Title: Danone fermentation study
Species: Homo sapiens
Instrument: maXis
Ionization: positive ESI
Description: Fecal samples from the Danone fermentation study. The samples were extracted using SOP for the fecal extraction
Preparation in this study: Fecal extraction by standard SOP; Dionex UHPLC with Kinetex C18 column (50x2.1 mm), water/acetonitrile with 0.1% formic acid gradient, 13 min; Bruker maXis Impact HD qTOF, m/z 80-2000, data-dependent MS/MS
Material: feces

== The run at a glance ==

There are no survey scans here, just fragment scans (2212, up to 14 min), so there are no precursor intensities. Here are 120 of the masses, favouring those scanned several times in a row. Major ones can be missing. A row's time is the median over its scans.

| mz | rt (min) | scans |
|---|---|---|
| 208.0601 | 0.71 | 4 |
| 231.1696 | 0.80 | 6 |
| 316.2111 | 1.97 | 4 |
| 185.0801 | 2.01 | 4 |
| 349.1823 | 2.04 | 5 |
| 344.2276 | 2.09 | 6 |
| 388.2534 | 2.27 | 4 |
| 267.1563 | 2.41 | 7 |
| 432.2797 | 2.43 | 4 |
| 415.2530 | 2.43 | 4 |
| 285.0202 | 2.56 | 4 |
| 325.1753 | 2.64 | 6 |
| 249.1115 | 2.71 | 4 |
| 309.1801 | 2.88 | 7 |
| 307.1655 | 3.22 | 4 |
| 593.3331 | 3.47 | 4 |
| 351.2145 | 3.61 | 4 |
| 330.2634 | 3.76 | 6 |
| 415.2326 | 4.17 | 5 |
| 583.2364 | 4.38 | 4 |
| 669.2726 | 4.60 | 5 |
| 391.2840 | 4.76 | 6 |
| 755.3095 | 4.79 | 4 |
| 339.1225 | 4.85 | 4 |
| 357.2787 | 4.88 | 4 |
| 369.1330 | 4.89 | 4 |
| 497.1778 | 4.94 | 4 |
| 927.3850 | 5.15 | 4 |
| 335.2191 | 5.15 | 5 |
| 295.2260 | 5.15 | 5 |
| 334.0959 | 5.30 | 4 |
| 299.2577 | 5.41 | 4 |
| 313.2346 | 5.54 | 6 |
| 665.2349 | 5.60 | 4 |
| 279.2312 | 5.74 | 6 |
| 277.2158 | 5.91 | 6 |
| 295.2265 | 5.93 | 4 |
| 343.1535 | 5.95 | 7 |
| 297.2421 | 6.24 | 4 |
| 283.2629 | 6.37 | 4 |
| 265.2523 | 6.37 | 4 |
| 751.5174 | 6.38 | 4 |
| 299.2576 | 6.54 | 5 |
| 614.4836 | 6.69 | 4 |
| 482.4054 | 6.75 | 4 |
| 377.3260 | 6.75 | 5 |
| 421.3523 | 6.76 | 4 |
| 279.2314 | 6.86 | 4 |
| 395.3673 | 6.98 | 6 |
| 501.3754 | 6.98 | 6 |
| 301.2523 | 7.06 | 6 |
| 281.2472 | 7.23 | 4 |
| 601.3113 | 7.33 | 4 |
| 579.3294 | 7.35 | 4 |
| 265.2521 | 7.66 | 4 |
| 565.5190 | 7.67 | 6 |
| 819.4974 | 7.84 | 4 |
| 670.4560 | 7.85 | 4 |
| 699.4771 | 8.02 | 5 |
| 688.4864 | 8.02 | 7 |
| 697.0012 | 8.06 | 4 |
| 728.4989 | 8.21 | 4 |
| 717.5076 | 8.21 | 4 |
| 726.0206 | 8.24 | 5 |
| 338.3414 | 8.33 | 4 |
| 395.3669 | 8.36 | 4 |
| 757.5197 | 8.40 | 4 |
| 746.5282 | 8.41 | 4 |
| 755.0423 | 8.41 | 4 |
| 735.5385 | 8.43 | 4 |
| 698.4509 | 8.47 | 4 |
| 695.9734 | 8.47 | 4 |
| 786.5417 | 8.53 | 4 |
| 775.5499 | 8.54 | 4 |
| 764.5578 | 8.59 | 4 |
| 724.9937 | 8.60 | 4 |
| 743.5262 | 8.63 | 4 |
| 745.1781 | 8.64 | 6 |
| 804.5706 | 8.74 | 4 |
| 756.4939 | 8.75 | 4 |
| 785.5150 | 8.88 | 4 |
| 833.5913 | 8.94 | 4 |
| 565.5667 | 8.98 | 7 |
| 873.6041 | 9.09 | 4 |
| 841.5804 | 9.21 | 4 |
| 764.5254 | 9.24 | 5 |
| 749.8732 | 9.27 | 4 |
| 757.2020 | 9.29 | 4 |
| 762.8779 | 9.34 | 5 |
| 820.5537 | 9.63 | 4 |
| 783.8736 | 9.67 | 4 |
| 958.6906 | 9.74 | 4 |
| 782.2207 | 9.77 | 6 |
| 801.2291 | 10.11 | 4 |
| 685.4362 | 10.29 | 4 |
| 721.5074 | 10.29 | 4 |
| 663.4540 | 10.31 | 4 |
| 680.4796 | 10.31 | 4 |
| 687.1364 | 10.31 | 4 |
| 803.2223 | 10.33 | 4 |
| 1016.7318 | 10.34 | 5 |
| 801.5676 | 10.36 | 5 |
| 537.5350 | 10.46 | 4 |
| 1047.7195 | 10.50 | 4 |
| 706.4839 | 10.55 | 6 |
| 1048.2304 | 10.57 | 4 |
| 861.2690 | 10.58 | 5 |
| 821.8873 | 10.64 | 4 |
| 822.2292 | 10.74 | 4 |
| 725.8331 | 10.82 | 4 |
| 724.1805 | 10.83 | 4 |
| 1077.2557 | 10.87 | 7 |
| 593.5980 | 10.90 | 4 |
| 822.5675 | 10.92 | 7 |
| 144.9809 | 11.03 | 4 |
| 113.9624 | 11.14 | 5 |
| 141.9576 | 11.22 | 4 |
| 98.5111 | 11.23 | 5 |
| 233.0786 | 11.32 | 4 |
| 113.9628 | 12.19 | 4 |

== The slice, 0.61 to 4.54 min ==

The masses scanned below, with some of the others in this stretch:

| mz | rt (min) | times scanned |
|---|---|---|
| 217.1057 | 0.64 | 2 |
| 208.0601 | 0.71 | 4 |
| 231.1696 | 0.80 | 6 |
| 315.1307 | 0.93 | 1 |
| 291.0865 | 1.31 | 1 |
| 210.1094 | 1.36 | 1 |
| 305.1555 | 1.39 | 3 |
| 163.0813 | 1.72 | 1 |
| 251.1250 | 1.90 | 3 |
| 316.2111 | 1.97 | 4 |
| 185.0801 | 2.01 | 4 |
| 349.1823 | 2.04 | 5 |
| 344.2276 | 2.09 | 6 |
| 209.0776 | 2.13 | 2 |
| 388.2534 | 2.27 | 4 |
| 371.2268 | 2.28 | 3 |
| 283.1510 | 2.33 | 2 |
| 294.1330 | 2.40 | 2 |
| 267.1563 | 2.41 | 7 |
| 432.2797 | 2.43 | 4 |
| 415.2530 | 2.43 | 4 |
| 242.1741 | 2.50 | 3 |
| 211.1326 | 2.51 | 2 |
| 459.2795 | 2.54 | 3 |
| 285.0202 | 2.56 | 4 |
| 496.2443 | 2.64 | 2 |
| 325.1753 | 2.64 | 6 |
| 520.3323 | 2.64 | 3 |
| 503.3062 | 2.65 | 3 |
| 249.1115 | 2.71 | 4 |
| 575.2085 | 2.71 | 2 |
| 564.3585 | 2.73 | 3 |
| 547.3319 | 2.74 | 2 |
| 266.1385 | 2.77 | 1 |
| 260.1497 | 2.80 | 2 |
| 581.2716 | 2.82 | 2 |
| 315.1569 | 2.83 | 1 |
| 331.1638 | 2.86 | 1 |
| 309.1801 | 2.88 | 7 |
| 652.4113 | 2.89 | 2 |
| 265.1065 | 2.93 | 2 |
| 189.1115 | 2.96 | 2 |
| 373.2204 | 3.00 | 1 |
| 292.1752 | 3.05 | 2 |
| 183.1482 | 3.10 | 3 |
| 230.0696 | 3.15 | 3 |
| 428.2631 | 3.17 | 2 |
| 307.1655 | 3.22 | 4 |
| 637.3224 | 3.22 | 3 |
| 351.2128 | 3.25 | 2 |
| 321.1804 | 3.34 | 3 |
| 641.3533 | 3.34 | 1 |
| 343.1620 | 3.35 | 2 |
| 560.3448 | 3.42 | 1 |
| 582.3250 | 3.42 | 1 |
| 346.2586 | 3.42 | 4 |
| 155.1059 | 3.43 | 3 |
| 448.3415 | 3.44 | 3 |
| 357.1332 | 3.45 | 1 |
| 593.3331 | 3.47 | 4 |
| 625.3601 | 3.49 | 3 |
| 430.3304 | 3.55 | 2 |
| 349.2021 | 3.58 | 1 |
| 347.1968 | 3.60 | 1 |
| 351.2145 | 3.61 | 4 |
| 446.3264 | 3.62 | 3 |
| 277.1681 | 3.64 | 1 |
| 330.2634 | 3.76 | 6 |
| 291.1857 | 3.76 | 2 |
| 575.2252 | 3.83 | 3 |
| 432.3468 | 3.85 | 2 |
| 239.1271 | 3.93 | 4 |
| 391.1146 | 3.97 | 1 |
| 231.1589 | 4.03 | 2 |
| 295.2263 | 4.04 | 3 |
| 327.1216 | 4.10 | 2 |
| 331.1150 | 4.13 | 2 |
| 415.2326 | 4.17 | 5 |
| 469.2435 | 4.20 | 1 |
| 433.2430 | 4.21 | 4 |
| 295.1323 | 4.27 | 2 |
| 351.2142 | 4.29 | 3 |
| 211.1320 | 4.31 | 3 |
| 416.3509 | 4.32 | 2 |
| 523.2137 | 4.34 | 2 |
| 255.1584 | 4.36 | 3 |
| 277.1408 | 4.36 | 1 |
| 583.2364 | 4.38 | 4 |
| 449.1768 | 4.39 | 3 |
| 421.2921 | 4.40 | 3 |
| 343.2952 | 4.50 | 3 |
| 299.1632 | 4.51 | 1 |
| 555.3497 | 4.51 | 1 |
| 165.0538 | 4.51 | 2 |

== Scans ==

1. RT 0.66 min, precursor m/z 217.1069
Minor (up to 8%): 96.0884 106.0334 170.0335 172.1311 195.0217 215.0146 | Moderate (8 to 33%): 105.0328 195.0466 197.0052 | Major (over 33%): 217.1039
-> Formula: undetermined. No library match.

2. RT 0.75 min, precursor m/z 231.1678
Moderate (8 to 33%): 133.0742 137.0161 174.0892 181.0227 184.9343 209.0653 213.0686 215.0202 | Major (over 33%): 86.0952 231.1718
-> Small ions: 86.0952 C5H12N+. Formula: undetermined. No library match.

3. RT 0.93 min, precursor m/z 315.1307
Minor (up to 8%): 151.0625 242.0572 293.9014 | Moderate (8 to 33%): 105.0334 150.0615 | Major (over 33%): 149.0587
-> Ranked ion formulas (unconfirmed): C10H24N2O7P+, score 0.10. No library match.

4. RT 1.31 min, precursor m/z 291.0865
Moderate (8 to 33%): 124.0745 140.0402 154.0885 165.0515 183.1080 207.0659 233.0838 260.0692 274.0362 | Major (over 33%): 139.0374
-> C15H15O6+; most likely C15H14O6 as [M+H]+. No structure assigned.

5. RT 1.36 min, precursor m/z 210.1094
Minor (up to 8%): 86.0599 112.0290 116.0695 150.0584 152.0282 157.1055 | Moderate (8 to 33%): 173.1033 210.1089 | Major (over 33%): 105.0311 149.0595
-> Small ions: 116.0695 C5H10NO2+, 86.0599 C4H8NO+. Formula: undetermined. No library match.

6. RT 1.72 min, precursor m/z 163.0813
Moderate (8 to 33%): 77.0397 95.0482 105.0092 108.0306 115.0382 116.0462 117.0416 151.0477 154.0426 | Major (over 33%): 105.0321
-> Formula: undetermined. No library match.

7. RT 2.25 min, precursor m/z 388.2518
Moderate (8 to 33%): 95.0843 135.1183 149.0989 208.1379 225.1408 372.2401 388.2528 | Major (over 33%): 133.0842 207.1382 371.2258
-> Tentative composition C16H38NO9+. A better scan would help confirm this.

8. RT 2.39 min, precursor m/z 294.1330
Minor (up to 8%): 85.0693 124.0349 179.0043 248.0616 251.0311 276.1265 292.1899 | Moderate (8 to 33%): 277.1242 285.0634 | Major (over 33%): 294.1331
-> Tentative composition C15H20NO5+. A better scan would help confirm this.

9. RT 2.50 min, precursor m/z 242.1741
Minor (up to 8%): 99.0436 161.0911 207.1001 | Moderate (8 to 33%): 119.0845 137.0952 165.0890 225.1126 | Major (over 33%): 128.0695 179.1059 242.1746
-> Tentative composition C13H24NO3+. Estimated probability 0.51.
Annotated peaks:
- 99.0436 C5H7O2+
- 119.0845 C9H11+
- 128.0695 C6H10NO2+
- 137.0952 C9H13O+
- 179.1059 C11H15O2+
- 242.1746 C13H24NO3+ precursor

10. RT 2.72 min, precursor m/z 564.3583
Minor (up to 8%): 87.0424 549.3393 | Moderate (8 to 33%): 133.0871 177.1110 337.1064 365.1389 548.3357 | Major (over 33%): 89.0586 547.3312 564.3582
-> Composition C24H54NO13+; not identified further. Estimated probability 0.94. Likely class: Organooxygen compounds.
Annotated peaks:
- 89.0586 C4H9O2+
- 177.1110 C8H17O4+
- 547.3312 C24H51O13+
- 564.3582 C24H54NO13+ precursor

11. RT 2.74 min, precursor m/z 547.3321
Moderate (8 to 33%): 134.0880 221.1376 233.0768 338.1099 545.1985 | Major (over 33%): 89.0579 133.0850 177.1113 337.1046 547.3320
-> Tentatively dodecaethylene glycol, OCCOCCOCCOCCOCCOCCOCCOCCOCCOCCOCCOCCO (C24H50O13, [M+H]+).

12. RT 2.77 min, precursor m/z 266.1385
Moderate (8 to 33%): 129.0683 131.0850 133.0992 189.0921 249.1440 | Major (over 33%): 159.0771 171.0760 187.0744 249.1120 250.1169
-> Tentative composition C14H20NO4+.

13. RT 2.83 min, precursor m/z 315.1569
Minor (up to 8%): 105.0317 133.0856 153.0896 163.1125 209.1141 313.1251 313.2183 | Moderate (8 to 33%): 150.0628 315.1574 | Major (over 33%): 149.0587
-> C19H23O4+; most likely C19H22O4 as [M+H]+. No structure assigned. A better scan would help confirm this. Estimated probability 0.83.
Annotated peaks:
- 149.0587 C9H9O2+
- 315.1574 C19H23O4+ precursor

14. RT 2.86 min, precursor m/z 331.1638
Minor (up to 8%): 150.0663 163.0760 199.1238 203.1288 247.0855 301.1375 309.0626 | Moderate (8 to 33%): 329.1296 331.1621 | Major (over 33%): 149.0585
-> Tentative composition C16H24N2NaO4+. Another ion of the same compound would help confirm this. Estimated probability 0.64.
Annotated peaks:
- 149.0585 C9H9O2+
- 331.1621 C16H24N2NaO4+ precursor

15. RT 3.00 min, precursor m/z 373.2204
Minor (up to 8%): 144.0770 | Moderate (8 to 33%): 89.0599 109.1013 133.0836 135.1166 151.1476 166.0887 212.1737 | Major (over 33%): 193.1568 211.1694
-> Tentative composition C19H33O7+. A better scan would help confirm this.

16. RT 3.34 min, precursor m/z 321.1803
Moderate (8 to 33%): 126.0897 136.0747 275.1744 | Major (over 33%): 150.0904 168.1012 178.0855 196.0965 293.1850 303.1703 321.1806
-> C17H25N2O4+; most likely C17H24N2O4 as [M+H]+. No structure assigned. Estimated probability 0.91.
Annotated peaks:
- 126.0897 C7H12NO+
- 136.0747 C8H10NO+
- 150.0904 C9H12NO+
- 168.1012 C9H14NO2+
- 178.0855 C10H12NO2+
- 196.0965 C10H14NO3+
- 275.1744 C16H23N2O2+
- 293.1850 C16H25N2O3+
- 321.1806 C17H25N2O4+ precursor

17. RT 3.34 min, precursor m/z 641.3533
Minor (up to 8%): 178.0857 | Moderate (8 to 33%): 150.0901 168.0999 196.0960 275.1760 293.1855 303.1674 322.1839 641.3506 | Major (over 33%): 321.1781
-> Elutes with scan 16, and the two masses fit one molecule, C17H24N2O4, as [M+H]+ there and [2M+H]+ here. That would make the ion C34H49N4O8+.
Annotated peaks:
- 150.0901 C9H12NO+
- 168.0999 C7H12N4O+•
- 178.0857 C10H12NO2+
- 196.0960 C10H14NO3+
- 293.1855 C16H25N2O3+
- 303.1674 C17H23N2O3+
- 321.1781 C17H25N2O4+
- 641.3506 C34H49N4O8+ precursor

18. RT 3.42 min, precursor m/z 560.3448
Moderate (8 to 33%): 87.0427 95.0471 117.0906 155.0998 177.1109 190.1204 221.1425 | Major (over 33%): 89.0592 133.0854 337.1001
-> Tentative composition C28H50NO10+. A better scan would help confirm this.

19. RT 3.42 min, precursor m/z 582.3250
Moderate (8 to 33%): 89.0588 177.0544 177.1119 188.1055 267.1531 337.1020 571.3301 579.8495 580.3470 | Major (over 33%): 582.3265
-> Small ions: 89.0588 C4H9O2+. Formula: undetermined. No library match.

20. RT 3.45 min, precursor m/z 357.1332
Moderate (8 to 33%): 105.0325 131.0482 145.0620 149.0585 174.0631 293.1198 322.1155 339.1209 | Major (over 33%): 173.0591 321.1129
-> C20H21O6+; most likely C20H20O6 as [M+H]+. No structure assigned. A better scan would help confirm this. Estimated probability 0.72.
Annotated peaks:
- 105.0325 C7H5O+
- 131.0482 C9H7O+
- 149.0585 C9H9O2+
- 173.0591 C11H9O2+
- 339.1209 C20H19O5+

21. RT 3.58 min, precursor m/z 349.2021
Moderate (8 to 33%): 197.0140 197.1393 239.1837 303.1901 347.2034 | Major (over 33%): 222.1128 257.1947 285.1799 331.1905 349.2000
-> Tentative composition C20H29O5+. A better scan would help confirm this. Much of the strong signal is not assigned to this ion.

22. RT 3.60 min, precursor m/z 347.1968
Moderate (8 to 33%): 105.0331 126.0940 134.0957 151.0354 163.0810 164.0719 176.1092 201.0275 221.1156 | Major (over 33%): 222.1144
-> Small ions: 134.0957 C9H12N+. Formula: undetermined. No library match.

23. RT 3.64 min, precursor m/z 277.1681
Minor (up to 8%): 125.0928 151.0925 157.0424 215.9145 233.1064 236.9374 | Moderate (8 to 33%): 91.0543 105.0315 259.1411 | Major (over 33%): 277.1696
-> Tentative composition C19H21N2+. A better scan would help confirm this.

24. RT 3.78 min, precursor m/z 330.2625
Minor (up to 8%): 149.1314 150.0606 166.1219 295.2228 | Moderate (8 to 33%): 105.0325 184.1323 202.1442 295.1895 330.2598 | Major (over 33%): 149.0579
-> C18H36NO4+; most likely C18H35NO4 as [M+H]+. No structure assigned. A better scan would help confirm this. Estimated probability 0.70.
Annotated peaks:
- 105.0325 C7H5O+
- 149.0579 C9H9O2+
- 149.1314 C11H17+
- 166.1219 C10H16NO+
- 184.1323 C10H18NO2+
- 330.2598 C18H36NO4+ precursor

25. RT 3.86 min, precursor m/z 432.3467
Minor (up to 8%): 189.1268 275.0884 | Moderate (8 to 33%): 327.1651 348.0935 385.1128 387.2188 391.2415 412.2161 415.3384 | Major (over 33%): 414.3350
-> Composition C27H46NO3+; not identified further. Estimated probability 0.99.
Annotated peaks:
- 189.1268 C13H17O+
- 414.3350 C27H44NO2+

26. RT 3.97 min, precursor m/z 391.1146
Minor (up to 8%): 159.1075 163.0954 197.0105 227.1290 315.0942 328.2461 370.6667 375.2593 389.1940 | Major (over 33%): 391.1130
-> Tentative composition C21H20NaO6+.

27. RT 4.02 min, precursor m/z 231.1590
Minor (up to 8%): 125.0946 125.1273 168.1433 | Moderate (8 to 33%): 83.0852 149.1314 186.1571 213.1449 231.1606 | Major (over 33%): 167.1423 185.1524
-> C12H23O4+; most likely C12H22O4 as [M+H]+. No structure assigned. Estimated probability 0.97.
Annotated peaks:
- 83.0852 C6H11+
- 125.0946 C8H13O+
- 149.1314 C11H17+
- 167.1423 C11H19O+
- 185.1524 C11H21O2+

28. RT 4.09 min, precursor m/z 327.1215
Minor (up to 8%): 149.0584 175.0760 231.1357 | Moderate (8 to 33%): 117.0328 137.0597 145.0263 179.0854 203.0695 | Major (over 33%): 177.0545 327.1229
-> Formula: undetermined. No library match.

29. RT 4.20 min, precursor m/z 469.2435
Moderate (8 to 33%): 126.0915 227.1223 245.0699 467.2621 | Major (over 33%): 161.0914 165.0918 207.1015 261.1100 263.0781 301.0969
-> Small ions: 161.0914 C6H13N2O3+. Formula: undetermined. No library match.

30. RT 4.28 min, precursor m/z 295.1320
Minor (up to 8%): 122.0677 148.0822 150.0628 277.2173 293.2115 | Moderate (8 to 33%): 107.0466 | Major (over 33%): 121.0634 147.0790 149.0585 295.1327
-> Composition C19H19O3+; not identified further. Estimated probability 0.94.
Annotated peaks:
- 121.0634 C8H9O+
- 147.0790 C10H11O+
- 149.0585 C9H9O2+
- 295.1327 C19H19O3+ precursor

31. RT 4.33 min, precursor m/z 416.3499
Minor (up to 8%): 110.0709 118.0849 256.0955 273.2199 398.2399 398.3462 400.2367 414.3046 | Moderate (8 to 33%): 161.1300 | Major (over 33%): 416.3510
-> Composition C27H46NO2+; not identified further. A better scan would help confirm this.

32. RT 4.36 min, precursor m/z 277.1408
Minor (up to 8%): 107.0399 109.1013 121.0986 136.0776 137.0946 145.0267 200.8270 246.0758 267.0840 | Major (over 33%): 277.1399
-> Tentative composition C14H22NaO4+.

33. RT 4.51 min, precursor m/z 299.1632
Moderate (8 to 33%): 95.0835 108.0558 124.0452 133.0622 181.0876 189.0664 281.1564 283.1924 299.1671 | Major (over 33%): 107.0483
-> Composition C19H23O3+; not identified further. Estimated probability 0.98.
Annotated peaks:
- 107.0483 C7H7O+

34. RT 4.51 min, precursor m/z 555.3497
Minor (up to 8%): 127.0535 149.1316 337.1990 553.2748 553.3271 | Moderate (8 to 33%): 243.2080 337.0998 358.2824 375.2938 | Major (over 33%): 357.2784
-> Tentative composition C30H51O9+. A better scan would help confirm this.

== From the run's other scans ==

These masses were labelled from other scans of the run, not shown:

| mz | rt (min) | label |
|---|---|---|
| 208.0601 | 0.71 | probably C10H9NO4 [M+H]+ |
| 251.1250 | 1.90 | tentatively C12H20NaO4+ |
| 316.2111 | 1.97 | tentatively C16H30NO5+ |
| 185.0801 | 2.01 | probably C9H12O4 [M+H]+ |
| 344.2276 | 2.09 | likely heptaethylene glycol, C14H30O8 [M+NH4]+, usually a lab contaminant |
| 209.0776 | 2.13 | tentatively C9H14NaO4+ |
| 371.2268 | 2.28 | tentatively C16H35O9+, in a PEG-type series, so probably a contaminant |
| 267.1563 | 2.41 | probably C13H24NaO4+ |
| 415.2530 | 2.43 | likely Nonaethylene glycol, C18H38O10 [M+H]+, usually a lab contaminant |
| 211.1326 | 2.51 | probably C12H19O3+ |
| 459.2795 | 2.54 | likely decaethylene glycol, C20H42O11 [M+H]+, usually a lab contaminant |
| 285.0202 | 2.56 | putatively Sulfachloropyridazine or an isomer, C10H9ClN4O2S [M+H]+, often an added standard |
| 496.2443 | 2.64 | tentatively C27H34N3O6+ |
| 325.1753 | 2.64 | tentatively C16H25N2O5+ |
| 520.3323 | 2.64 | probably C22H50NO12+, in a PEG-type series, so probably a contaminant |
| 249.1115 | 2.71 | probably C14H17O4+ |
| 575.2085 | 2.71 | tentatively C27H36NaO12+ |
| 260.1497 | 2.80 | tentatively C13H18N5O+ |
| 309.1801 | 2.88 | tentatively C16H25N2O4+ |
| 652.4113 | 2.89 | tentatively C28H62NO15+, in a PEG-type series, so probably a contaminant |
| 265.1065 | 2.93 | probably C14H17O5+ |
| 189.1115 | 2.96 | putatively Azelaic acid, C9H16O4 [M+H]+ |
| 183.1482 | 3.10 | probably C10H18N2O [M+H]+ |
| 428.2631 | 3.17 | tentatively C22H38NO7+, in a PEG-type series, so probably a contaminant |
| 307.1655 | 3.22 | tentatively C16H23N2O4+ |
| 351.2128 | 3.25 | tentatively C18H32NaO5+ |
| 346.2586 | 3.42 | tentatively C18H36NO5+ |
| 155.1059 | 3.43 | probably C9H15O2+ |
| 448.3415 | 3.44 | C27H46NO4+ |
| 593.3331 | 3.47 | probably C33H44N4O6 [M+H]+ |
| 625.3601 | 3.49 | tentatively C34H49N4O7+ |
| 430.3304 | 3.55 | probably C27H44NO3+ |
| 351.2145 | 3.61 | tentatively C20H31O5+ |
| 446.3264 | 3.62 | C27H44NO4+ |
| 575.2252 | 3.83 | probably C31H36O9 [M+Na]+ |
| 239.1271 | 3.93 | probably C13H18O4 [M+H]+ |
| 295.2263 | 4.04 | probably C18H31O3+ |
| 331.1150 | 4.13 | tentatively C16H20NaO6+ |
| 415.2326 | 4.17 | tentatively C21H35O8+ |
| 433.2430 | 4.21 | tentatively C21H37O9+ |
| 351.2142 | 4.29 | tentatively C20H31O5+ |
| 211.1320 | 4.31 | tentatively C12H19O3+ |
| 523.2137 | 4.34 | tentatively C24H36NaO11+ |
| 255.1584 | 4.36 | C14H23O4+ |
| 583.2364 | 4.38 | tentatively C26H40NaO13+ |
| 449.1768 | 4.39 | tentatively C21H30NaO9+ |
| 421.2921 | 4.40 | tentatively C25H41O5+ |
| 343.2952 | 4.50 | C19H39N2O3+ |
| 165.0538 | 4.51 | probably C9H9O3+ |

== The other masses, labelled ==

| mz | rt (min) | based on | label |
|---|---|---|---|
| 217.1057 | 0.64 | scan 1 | unassigned |
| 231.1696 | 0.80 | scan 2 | unassigned |
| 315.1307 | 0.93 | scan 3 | unassigned |
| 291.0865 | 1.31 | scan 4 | probably C15H14O6 [M+H]+ |
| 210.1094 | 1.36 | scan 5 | unassigned |
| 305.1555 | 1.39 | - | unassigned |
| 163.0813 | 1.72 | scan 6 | unassigned |
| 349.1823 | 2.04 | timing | probably [M+Na]+ of the molecule that gives 344.2276 (likely heptaethylene glycol), usually a lab contaminant |
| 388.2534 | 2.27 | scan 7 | tentatively C16H38NO9+ |
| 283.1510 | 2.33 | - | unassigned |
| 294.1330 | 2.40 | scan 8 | tentatively C15H20NO5+ |
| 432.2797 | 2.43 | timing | probably [M+NH4]+ of the molecule that gives 415.2530 (likely Nonaethylene glycol), usually a lab contaminant |
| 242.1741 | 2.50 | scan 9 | tentatively C13H24NO3+ |
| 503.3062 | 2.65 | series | likely a PEG-type polymer or detergent, in a series with steps of C2H4O |
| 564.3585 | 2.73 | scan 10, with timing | probably [M+NH4]+ of the molecule that gives 547.3319 (tentatively dodecaethylene glycol), usually a lab contaminant |
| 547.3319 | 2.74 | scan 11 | tentatively dodecaethylene glycol, C24H50O13 [M+H]+, usually a lab contaminant |
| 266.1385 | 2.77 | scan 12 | tentatively C14H20NO4+ |
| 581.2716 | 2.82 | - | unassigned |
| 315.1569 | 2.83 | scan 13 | probably C19H22O4 [M+H]+ |
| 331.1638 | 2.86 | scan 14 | tentatively C16H24N2NaO4+ |
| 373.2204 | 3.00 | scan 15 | tentatively C19H33O7+ |
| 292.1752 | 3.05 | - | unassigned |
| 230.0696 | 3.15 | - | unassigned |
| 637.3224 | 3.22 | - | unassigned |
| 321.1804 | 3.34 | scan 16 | probably C17H24N2O4 [M+H]+ |
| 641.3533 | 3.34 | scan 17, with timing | probably [2M+H]+ of the molecule that gives 321.1804 (C17H24N2O4) |
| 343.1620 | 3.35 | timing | probably [M+Na]+ of the molecule that gives 321.1804 (C17H24N2O4) |
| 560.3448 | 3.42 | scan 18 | tentatively C28H50NO10+ |
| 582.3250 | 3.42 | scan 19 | unassigned |
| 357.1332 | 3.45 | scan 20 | probably C20H20O6 [M+H]+ |
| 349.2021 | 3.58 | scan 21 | tentatively C20H29O5+ (the spectrum may be mixed) |
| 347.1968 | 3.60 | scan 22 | unassigned |
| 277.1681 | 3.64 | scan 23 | tentatively C19H21N2+ |
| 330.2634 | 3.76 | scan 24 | probably C18H35NO4 [M+H]+ |
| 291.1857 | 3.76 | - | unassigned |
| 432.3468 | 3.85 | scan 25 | C27H46NO3+ |
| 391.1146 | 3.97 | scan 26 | tentatively C21H20NaO6+ |
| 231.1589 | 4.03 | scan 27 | probably C12H22O4 [M+H]+ |
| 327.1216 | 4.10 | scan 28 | unassigned |
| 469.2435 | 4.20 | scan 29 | unassigned |
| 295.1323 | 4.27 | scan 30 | C19H19O3+ |
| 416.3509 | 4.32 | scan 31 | probably C27H46NO2+ |
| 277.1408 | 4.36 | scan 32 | tentatively C14H22NaO4+ |
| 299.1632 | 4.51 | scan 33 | C19H23O3+ |
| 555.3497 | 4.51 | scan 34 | tentatively C30H51O9+ |

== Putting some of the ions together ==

- At 2.09 min, 2 masses probably come from one molecule, likely heptaethylene glycol (C14H30O8), usually a lab contaminant: 344.2276 [M+NH4]+ and 349.1823 [M+Na]+.
- At 2.43 min, 2 masses probably come from one molecule, likely Nonaethylene glycol (C18H38O10), usually a lab contaminant: 415.2530 [M+H]+ and 432.2797 [M+NH4]+.
- At 2.74 min, 2 masses probably come from one molecule, tentatively dodecaethylene glycol (C24H50O13), usually a lab contaminant: 547.3319 [M+H]+ and 564.3585 [M+NH4]+.
- At 3.34 min, 3 masses probably come from one molecule, C17H24N2O4: 321.1804 [M+H]+, 343.1620 [M+Na]+ and 641.3533 [2M+H]+.